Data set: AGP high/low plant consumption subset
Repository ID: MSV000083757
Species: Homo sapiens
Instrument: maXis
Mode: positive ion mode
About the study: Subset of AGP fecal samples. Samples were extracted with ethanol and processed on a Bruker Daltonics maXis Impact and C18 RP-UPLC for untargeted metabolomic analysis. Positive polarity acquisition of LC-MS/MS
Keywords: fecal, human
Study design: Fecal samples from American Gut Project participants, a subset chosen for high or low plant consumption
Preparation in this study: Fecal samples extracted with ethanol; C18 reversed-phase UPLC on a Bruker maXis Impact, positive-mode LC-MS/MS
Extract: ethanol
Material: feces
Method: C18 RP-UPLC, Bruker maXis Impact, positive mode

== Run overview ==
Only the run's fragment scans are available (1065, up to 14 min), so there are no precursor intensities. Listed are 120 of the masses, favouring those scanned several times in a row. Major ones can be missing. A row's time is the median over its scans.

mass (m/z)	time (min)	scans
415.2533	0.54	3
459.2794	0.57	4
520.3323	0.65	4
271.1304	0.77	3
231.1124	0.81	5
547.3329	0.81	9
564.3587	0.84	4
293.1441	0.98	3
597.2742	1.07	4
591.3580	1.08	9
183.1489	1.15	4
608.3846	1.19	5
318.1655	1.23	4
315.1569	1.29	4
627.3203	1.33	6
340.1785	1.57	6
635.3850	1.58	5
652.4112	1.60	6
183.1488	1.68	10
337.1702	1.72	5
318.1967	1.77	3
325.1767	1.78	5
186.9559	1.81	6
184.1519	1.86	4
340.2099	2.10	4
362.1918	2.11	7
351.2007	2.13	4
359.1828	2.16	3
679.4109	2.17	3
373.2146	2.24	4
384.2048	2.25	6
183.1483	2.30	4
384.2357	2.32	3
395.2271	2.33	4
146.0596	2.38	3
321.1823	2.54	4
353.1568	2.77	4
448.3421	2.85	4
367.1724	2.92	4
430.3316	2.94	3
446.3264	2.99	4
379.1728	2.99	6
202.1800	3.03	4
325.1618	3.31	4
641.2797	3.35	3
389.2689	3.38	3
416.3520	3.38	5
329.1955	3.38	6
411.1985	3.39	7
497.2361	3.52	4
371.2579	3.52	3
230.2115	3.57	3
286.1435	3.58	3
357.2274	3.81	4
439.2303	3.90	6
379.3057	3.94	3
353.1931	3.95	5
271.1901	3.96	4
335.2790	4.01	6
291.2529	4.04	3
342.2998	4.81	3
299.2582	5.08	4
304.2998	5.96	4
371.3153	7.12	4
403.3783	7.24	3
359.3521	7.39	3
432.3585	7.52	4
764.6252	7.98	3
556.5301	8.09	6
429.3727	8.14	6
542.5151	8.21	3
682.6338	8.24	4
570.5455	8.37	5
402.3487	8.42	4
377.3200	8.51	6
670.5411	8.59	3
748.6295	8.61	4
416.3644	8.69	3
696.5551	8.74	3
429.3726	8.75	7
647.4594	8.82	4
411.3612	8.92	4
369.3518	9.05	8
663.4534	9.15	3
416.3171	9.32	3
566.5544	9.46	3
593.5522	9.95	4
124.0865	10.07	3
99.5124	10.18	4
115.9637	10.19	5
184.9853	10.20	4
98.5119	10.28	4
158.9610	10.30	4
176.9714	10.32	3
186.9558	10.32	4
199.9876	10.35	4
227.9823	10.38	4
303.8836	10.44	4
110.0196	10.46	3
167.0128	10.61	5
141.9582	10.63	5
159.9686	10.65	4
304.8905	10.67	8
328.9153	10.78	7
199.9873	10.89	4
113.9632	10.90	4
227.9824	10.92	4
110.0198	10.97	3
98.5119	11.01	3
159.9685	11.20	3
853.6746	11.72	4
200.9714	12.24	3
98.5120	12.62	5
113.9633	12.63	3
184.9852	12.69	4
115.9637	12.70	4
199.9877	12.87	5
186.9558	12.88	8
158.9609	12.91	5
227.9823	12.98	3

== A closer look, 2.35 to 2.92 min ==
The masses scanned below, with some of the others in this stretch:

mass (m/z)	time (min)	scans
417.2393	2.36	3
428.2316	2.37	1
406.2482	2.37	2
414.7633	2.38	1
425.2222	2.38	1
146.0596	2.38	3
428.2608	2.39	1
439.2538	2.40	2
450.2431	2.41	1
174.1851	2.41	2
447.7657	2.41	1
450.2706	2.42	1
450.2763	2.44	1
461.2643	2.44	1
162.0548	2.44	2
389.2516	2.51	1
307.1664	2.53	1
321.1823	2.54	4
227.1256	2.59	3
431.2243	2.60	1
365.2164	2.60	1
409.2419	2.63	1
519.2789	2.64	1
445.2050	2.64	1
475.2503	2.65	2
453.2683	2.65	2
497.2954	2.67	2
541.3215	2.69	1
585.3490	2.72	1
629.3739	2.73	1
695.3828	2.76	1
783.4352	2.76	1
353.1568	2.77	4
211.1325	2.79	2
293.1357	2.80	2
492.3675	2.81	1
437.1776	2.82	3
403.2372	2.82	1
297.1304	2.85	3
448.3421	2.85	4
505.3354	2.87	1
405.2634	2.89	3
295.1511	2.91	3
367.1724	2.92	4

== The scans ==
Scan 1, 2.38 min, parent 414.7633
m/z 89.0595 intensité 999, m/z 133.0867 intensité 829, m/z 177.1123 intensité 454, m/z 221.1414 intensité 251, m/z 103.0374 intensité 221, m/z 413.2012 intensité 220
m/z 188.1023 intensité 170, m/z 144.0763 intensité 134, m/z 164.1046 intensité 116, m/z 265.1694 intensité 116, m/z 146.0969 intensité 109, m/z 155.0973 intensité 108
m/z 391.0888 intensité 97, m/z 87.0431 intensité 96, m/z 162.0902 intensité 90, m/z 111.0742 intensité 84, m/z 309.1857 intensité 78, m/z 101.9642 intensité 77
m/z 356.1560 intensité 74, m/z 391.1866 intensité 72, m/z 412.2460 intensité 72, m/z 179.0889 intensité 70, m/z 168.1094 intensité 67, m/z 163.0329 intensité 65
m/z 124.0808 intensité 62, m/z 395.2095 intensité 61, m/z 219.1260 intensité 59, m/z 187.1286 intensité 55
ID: Fragments with one fitting formula: 146.0969 C10H12N+, 144.0763 C5H10N3O2+, 89.0595 C4H9O2+, 87.0431 C4H7O2+. Commonly read as 89.0595 (polyethylene glycol unit), though other structures fit.

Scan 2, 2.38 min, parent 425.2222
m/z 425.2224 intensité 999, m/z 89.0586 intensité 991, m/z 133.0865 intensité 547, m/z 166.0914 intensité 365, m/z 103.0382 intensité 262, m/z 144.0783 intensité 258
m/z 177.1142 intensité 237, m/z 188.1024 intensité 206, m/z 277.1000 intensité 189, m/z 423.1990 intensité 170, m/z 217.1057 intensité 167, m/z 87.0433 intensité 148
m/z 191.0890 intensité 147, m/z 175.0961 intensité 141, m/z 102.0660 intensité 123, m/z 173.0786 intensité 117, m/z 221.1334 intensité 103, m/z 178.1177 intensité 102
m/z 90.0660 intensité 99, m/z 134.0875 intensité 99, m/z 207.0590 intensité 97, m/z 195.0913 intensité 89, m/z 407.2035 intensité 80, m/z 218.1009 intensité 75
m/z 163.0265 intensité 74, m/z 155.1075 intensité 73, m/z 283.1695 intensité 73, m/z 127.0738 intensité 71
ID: Fragments with one fitting formula: 103.0382 C4H7O3+, 89.0586 C4H9O2+, 87.0433 C4H7O2+. Commonly read as 89.0586 (polyethylene glycol unit), though other structures fit.

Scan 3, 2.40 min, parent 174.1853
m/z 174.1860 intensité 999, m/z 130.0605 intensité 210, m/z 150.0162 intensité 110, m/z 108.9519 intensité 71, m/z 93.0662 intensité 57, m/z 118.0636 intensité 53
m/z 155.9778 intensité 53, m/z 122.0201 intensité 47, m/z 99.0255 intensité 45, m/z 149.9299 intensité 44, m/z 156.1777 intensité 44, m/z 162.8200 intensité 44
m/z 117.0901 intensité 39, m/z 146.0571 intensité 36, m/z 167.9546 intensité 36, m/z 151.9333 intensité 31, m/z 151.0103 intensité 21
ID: Best ion formula, uncertain: C10H24NO+. This scan alone may not settle the call.

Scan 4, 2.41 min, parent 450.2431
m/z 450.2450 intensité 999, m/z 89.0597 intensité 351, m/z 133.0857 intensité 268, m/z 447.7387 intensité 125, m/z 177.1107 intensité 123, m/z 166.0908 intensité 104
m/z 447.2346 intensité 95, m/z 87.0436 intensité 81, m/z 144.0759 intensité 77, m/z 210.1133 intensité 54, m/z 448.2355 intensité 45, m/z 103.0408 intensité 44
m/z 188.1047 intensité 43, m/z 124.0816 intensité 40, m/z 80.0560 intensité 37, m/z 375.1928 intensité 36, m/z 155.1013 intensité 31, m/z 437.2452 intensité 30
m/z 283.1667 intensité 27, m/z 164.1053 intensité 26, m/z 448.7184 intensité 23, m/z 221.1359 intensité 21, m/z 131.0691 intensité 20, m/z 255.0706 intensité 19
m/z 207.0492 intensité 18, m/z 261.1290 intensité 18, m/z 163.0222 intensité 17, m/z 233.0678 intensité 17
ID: Fragments with one fitting formula: 144.0759 C5H10N3O2+, 133.0857 C6H13O3+, 89.0597 C4H9O2+, 87.0436 C4H7O2+. Commonly read as 133.0857 (polyethylene glycol unit), 89.0597 (polyethylene glycol unit), though other structures fit.

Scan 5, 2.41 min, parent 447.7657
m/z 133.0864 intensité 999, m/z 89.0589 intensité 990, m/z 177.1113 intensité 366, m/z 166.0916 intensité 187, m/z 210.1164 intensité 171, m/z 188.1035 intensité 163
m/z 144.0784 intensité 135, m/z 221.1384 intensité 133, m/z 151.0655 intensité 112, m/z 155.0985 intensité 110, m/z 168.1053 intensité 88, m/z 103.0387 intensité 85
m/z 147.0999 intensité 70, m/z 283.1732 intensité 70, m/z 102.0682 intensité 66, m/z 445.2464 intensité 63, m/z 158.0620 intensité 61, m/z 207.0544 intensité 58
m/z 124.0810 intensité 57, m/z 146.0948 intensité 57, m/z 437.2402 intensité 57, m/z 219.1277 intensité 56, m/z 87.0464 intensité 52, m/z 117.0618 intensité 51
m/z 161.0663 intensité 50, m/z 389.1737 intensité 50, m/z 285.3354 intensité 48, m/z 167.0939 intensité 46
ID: Fragments with one fitting formula: 133.0864 C6H13O3+, 103.0387 C4H7O3+, 89.0589 C4H9O2+. Commonly read as 133.0864 (polyethylene glycol unit), 89.0589 (polyethylene glycol unit), though other structures fit.

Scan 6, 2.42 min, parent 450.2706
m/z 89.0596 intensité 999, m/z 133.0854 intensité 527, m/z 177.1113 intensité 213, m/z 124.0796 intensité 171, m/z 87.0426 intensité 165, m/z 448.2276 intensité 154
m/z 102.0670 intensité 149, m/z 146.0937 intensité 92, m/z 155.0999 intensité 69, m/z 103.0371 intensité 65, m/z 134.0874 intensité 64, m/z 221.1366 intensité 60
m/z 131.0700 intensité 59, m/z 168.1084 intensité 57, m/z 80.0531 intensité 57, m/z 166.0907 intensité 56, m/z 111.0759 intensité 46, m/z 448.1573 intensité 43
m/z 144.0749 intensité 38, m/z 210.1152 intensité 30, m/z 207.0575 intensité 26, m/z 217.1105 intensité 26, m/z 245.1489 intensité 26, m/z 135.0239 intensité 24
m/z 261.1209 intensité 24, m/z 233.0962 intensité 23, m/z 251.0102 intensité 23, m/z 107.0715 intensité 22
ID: Fragments with one fitting formula: 131.0700 C6H11O3+, 89.0596 C4H9O2+. Commonly read as 89.0596 (polyethylene glycol unit), though other structures fit.

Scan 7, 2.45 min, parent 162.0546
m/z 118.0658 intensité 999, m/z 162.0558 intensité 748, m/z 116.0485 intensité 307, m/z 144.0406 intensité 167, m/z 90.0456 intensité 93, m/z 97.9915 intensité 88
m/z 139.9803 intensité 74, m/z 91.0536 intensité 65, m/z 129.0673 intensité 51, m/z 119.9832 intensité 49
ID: Best ion formula, uncertain: C9H8NO2+. This spectrum alone may not be enough to confirm it. Confidence 0.74.
Fragment ions:
91.0536: C7H7+ (loss of C2HNO2)
116.0485: C8H6N+ (loss of CH2O2)
118.0658: C8H8N+ (loss of CO2)
162.0558: C9H8NO2+ (precursor)
Structure candidates for C9H7NO2 [M+H]+, most likely first:
0.24 Indole-3-carboxylic acid, O=C(O)c1c[nH]c2ccccc12
0.04 3aH-indole-6-carboxylic acid, O=C(O)C1=CC2=NC=CC2C=C1
0.03 3aH-indole-5-carboxylic acid, O=C(O)C1=CC2C=CN=C2C=C1
0.69 something else

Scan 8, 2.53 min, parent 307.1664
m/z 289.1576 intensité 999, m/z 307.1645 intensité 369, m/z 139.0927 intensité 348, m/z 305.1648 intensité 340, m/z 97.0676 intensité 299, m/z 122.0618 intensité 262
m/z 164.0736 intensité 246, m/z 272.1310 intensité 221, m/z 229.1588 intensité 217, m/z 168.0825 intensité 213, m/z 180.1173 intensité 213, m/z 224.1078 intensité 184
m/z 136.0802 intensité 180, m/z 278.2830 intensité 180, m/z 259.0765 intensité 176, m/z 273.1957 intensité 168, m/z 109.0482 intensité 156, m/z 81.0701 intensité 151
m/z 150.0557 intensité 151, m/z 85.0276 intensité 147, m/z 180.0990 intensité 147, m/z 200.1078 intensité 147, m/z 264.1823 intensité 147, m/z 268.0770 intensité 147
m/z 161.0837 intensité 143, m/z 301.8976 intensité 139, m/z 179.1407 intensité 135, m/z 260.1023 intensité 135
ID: Best ion formula, uncertain: C16H23N2O4+. This scan alone may not settle the call. Much of the strong signal is not assigned to this ion.

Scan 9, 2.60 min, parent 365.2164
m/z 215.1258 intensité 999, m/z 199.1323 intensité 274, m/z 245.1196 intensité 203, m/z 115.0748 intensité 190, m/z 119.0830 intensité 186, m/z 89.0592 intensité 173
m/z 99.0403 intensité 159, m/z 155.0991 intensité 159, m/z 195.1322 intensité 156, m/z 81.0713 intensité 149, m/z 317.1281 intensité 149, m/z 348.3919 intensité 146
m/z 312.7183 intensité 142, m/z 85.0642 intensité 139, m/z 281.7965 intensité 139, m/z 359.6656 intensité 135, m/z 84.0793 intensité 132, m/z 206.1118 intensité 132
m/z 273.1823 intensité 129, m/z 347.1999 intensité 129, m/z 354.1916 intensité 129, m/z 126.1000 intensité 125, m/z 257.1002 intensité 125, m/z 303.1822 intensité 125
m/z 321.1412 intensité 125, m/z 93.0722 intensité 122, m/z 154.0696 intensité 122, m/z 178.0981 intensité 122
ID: Fragments with one fitting formula: 89.0592 C4H9O2+. Commonly read as 89.0592 (polyethylene glycol unit), though other structures fit.

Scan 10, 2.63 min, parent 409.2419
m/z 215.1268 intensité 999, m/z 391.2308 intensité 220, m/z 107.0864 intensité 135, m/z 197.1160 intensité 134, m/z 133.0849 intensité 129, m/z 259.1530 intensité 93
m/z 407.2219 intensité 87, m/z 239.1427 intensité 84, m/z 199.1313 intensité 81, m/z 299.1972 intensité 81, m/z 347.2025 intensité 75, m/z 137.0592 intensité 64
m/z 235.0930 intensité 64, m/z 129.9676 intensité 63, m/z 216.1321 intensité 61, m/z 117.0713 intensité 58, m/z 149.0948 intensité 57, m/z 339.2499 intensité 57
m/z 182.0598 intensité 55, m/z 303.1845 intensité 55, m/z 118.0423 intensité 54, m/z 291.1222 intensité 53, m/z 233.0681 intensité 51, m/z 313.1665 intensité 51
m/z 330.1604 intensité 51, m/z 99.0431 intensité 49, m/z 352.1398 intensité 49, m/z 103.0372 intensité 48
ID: Best ion formula, uncertain: C19H37O9+. This scan alone may not settle the call. Confidence 0.61.
Fragment ions:
99.0431: C5H7O2+
133.0849: C6H13O3+
137.0592: C8H9O2+
149.0948: C10H13O+
197.1160: C11H17O3+
199.1313: C11H19O3+
215.1268: C11H19O4+
259.1530: C13H23O5+
391.2308: C19H35O8+ (loss of H2O)
Structure candidates for C19H36O9 [M+H]+, most likely first:
0.11 O=C(O)CCCCCCCC(=O)OCCOCCOCCOCCOCCO (in silico)
0.89 something else

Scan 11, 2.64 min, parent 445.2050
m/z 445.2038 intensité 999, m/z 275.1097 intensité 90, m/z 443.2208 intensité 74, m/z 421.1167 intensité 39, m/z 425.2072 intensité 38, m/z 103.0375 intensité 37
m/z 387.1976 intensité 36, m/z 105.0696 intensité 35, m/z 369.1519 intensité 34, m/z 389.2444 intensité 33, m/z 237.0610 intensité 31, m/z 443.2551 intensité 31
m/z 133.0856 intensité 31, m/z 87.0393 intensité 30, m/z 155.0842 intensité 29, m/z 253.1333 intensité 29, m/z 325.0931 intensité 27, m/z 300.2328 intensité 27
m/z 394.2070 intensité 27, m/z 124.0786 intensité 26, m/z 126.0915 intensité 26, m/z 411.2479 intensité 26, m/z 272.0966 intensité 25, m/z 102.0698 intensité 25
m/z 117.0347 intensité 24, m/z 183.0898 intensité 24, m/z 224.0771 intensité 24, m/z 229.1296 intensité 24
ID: Fragments with one fitting formula: 133.0856 C6H13O3+, 126.0915 C7H12NO+, 105.0696 C8H9+. Commonly read as 133.0856 (polyethylene glycol unit), though other structures fit.

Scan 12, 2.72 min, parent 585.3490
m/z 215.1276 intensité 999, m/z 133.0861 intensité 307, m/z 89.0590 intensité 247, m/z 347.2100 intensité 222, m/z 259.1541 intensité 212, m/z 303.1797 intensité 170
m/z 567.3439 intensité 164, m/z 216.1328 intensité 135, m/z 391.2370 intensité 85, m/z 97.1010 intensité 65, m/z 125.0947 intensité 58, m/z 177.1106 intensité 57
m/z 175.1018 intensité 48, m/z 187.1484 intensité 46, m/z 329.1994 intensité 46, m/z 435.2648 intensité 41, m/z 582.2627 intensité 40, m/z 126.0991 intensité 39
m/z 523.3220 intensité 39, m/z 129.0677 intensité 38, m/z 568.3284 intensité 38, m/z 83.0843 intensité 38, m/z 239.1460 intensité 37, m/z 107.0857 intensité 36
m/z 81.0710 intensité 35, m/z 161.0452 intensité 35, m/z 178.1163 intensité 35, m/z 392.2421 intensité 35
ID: Best ion formula, uncertain: C27H53O13+. This ion alone may not settle the call. Confidence 0.61.
Fragment ions:
89.0590: C4H9O2+
97.1010: C7H13+
133.0861: C6H13O3+
187.1484: C14H19+
215.1276: C11H19O4+
259.1541: C13H23O5+
303.1797: C15H27O6+

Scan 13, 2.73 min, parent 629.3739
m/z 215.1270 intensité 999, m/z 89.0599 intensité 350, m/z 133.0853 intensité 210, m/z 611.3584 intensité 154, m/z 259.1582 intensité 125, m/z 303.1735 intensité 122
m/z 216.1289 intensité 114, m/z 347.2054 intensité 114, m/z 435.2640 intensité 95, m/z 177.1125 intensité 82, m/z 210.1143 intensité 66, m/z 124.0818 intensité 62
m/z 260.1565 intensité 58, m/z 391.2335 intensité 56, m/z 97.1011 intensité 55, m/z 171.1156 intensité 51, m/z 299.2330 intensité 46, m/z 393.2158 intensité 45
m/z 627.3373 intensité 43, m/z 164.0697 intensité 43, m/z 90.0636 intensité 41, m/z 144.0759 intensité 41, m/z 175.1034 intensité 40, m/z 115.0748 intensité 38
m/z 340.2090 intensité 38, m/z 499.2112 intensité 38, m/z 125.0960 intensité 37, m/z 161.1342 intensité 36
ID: Ion C29H57O14+, likely [M+H]+ of C29H56O14; structure open. Confidence 0.93.
Fragment ions:
89.0599: C4H9O2+
97.1011: C7H13+
133.0853: C6H13O3+
171.1156: C13H15+
177.1125: C8H17O4+
215.1270: C11H19O4+
303.1735: C22H23O+
347.2054: C17H31O7+
391.2335: C19H35O8+
Structure candidates for C29H56O14 [M+H]+, most likely first:
0.20 O=C(O)CCCCCCCC(=O)OCCOCCOCCOCCOCCOCCOCCOCCOCCOCCO (in silico)
0.80 something else

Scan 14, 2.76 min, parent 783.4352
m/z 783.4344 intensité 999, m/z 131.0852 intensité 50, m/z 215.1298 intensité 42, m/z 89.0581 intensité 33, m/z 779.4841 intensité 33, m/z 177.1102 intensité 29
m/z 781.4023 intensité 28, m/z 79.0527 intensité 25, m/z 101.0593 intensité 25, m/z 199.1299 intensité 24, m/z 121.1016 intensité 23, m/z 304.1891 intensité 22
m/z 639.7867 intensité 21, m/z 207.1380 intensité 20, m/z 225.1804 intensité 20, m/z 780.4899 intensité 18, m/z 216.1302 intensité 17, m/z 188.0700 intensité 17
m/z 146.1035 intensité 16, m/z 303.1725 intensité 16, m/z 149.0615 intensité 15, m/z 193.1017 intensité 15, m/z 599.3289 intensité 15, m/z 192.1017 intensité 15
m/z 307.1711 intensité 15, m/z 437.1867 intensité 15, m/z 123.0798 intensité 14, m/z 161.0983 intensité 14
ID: Fragments with one fitting formula: 131.0852 C10H11+, 121.1016 C9H13+.

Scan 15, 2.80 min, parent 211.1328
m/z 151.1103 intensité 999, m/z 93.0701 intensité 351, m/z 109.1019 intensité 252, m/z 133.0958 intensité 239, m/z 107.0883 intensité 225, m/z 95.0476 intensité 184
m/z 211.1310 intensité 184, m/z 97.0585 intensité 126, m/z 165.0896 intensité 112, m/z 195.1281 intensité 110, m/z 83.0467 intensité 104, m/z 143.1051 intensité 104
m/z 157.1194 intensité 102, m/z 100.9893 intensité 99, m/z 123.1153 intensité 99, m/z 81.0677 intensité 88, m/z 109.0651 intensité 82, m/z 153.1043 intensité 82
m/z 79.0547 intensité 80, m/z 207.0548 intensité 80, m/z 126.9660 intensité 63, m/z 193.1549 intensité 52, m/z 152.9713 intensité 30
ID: Best ion formula, uncertain: C12H19O3+. This spectrum alone may not be enough to confirm it.

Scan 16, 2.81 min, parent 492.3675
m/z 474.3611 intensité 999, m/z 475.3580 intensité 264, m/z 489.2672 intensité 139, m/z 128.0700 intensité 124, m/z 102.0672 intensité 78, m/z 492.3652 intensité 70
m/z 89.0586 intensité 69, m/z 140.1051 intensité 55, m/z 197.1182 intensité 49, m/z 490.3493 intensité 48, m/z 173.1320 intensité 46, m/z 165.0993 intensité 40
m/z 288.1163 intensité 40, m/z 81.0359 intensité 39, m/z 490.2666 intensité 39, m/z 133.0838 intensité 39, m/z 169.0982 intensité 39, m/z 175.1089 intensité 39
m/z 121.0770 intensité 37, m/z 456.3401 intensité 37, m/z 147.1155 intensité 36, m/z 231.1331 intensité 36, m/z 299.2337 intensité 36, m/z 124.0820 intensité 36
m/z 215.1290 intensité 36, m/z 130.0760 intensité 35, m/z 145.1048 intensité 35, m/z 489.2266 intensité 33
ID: Best ion formula, uncertain: C29H50NO5+.

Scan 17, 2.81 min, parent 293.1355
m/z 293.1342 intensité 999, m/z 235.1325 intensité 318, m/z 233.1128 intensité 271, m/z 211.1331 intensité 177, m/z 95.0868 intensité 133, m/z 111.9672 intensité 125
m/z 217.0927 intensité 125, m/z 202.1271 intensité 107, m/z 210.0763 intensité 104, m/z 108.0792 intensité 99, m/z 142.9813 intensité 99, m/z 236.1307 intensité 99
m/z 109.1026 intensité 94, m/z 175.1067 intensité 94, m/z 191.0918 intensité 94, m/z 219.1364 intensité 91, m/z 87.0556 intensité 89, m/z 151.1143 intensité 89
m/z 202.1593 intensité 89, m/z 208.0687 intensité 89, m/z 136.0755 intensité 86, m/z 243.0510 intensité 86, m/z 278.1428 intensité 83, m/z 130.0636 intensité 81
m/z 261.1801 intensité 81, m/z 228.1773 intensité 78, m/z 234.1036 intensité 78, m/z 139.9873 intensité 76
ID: Best ion formula, uncertain: C14H22NaO5+.

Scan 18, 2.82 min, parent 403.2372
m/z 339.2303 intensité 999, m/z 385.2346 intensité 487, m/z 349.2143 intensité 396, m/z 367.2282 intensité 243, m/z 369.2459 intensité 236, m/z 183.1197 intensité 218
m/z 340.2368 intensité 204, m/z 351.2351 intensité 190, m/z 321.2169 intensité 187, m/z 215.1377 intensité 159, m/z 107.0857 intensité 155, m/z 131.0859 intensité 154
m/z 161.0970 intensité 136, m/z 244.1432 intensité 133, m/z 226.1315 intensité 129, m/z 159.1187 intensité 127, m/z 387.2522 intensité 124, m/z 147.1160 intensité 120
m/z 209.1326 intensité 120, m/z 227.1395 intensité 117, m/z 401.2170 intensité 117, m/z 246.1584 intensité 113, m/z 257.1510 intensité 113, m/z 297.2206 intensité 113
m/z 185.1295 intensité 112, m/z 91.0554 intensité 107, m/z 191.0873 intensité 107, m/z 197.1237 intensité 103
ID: Fragments with one fitting formula: 147.1160 C11H15+, 131.0859 C10H11+, 107.0857 C8H11+.

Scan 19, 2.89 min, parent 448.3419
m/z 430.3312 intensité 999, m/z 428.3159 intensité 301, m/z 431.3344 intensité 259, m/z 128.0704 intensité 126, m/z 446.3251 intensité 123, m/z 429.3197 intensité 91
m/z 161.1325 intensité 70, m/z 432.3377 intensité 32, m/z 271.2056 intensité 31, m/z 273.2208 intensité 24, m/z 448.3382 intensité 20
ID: Ion formula C27H46NO4+; adduct and structure open. Confidence 1.00. Class: Steroids and steroid derivatives.
Fragment ions:
128.0704: C6H10NO2+
161.1325: C12H17+
430.3312: C27H44NO3+ (loss of H2O)
448.3382: C27H46NO4+ (precursor)

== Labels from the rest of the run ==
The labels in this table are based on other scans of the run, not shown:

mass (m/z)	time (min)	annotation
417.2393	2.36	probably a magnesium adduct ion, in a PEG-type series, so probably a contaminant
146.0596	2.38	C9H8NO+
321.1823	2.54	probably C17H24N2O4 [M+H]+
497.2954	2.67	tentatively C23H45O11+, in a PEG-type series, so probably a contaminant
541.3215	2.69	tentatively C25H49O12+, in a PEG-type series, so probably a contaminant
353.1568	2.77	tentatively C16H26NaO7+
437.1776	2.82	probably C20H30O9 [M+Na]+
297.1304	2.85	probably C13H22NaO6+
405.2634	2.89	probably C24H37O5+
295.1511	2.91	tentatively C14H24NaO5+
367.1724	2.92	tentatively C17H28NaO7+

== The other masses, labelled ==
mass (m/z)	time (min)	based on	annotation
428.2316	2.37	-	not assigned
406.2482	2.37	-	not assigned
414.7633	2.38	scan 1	not assigned
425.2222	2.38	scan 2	not assigned
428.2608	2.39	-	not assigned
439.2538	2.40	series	likely an ethoxylated polymer, in a series 44.026 Da apart in neutral mass
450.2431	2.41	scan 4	not assigned
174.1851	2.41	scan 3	tentatively C10H24NO+
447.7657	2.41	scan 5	not assigned
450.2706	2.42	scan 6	not assigned
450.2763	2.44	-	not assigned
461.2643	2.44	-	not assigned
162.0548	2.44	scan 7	tentatively C9H8NO2+
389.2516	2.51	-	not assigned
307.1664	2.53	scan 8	tentatively C16H23N2O4+ (the spectrum may be mixed)
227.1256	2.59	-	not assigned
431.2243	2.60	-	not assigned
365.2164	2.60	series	likely an ethoxylated polymer, in a series 44.026 Da apart in neutral mass
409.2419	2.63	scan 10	tentatively C19H37O9+, in a PEG-type series, so probably a contaminant
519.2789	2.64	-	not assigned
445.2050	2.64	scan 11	not assigned
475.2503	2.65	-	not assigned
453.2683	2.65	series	likely an ethoxylated polymer, in a series 44.026 Da apart in neutral mass
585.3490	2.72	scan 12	tentatively C27H53O13+, in a PEG-type series, so probably a contaminant
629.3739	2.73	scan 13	probably C29H56O14 [M+H]+, in a PEG-type series, so probably a contaminant
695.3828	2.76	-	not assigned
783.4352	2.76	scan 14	not assigned
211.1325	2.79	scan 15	tentatively C12H19O3+
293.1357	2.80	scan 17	tentatively C14H22NaO5+
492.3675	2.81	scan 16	tentatively C29H50NO5+
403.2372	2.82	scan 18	not assigned
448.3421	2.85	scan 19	C27H46NO4+
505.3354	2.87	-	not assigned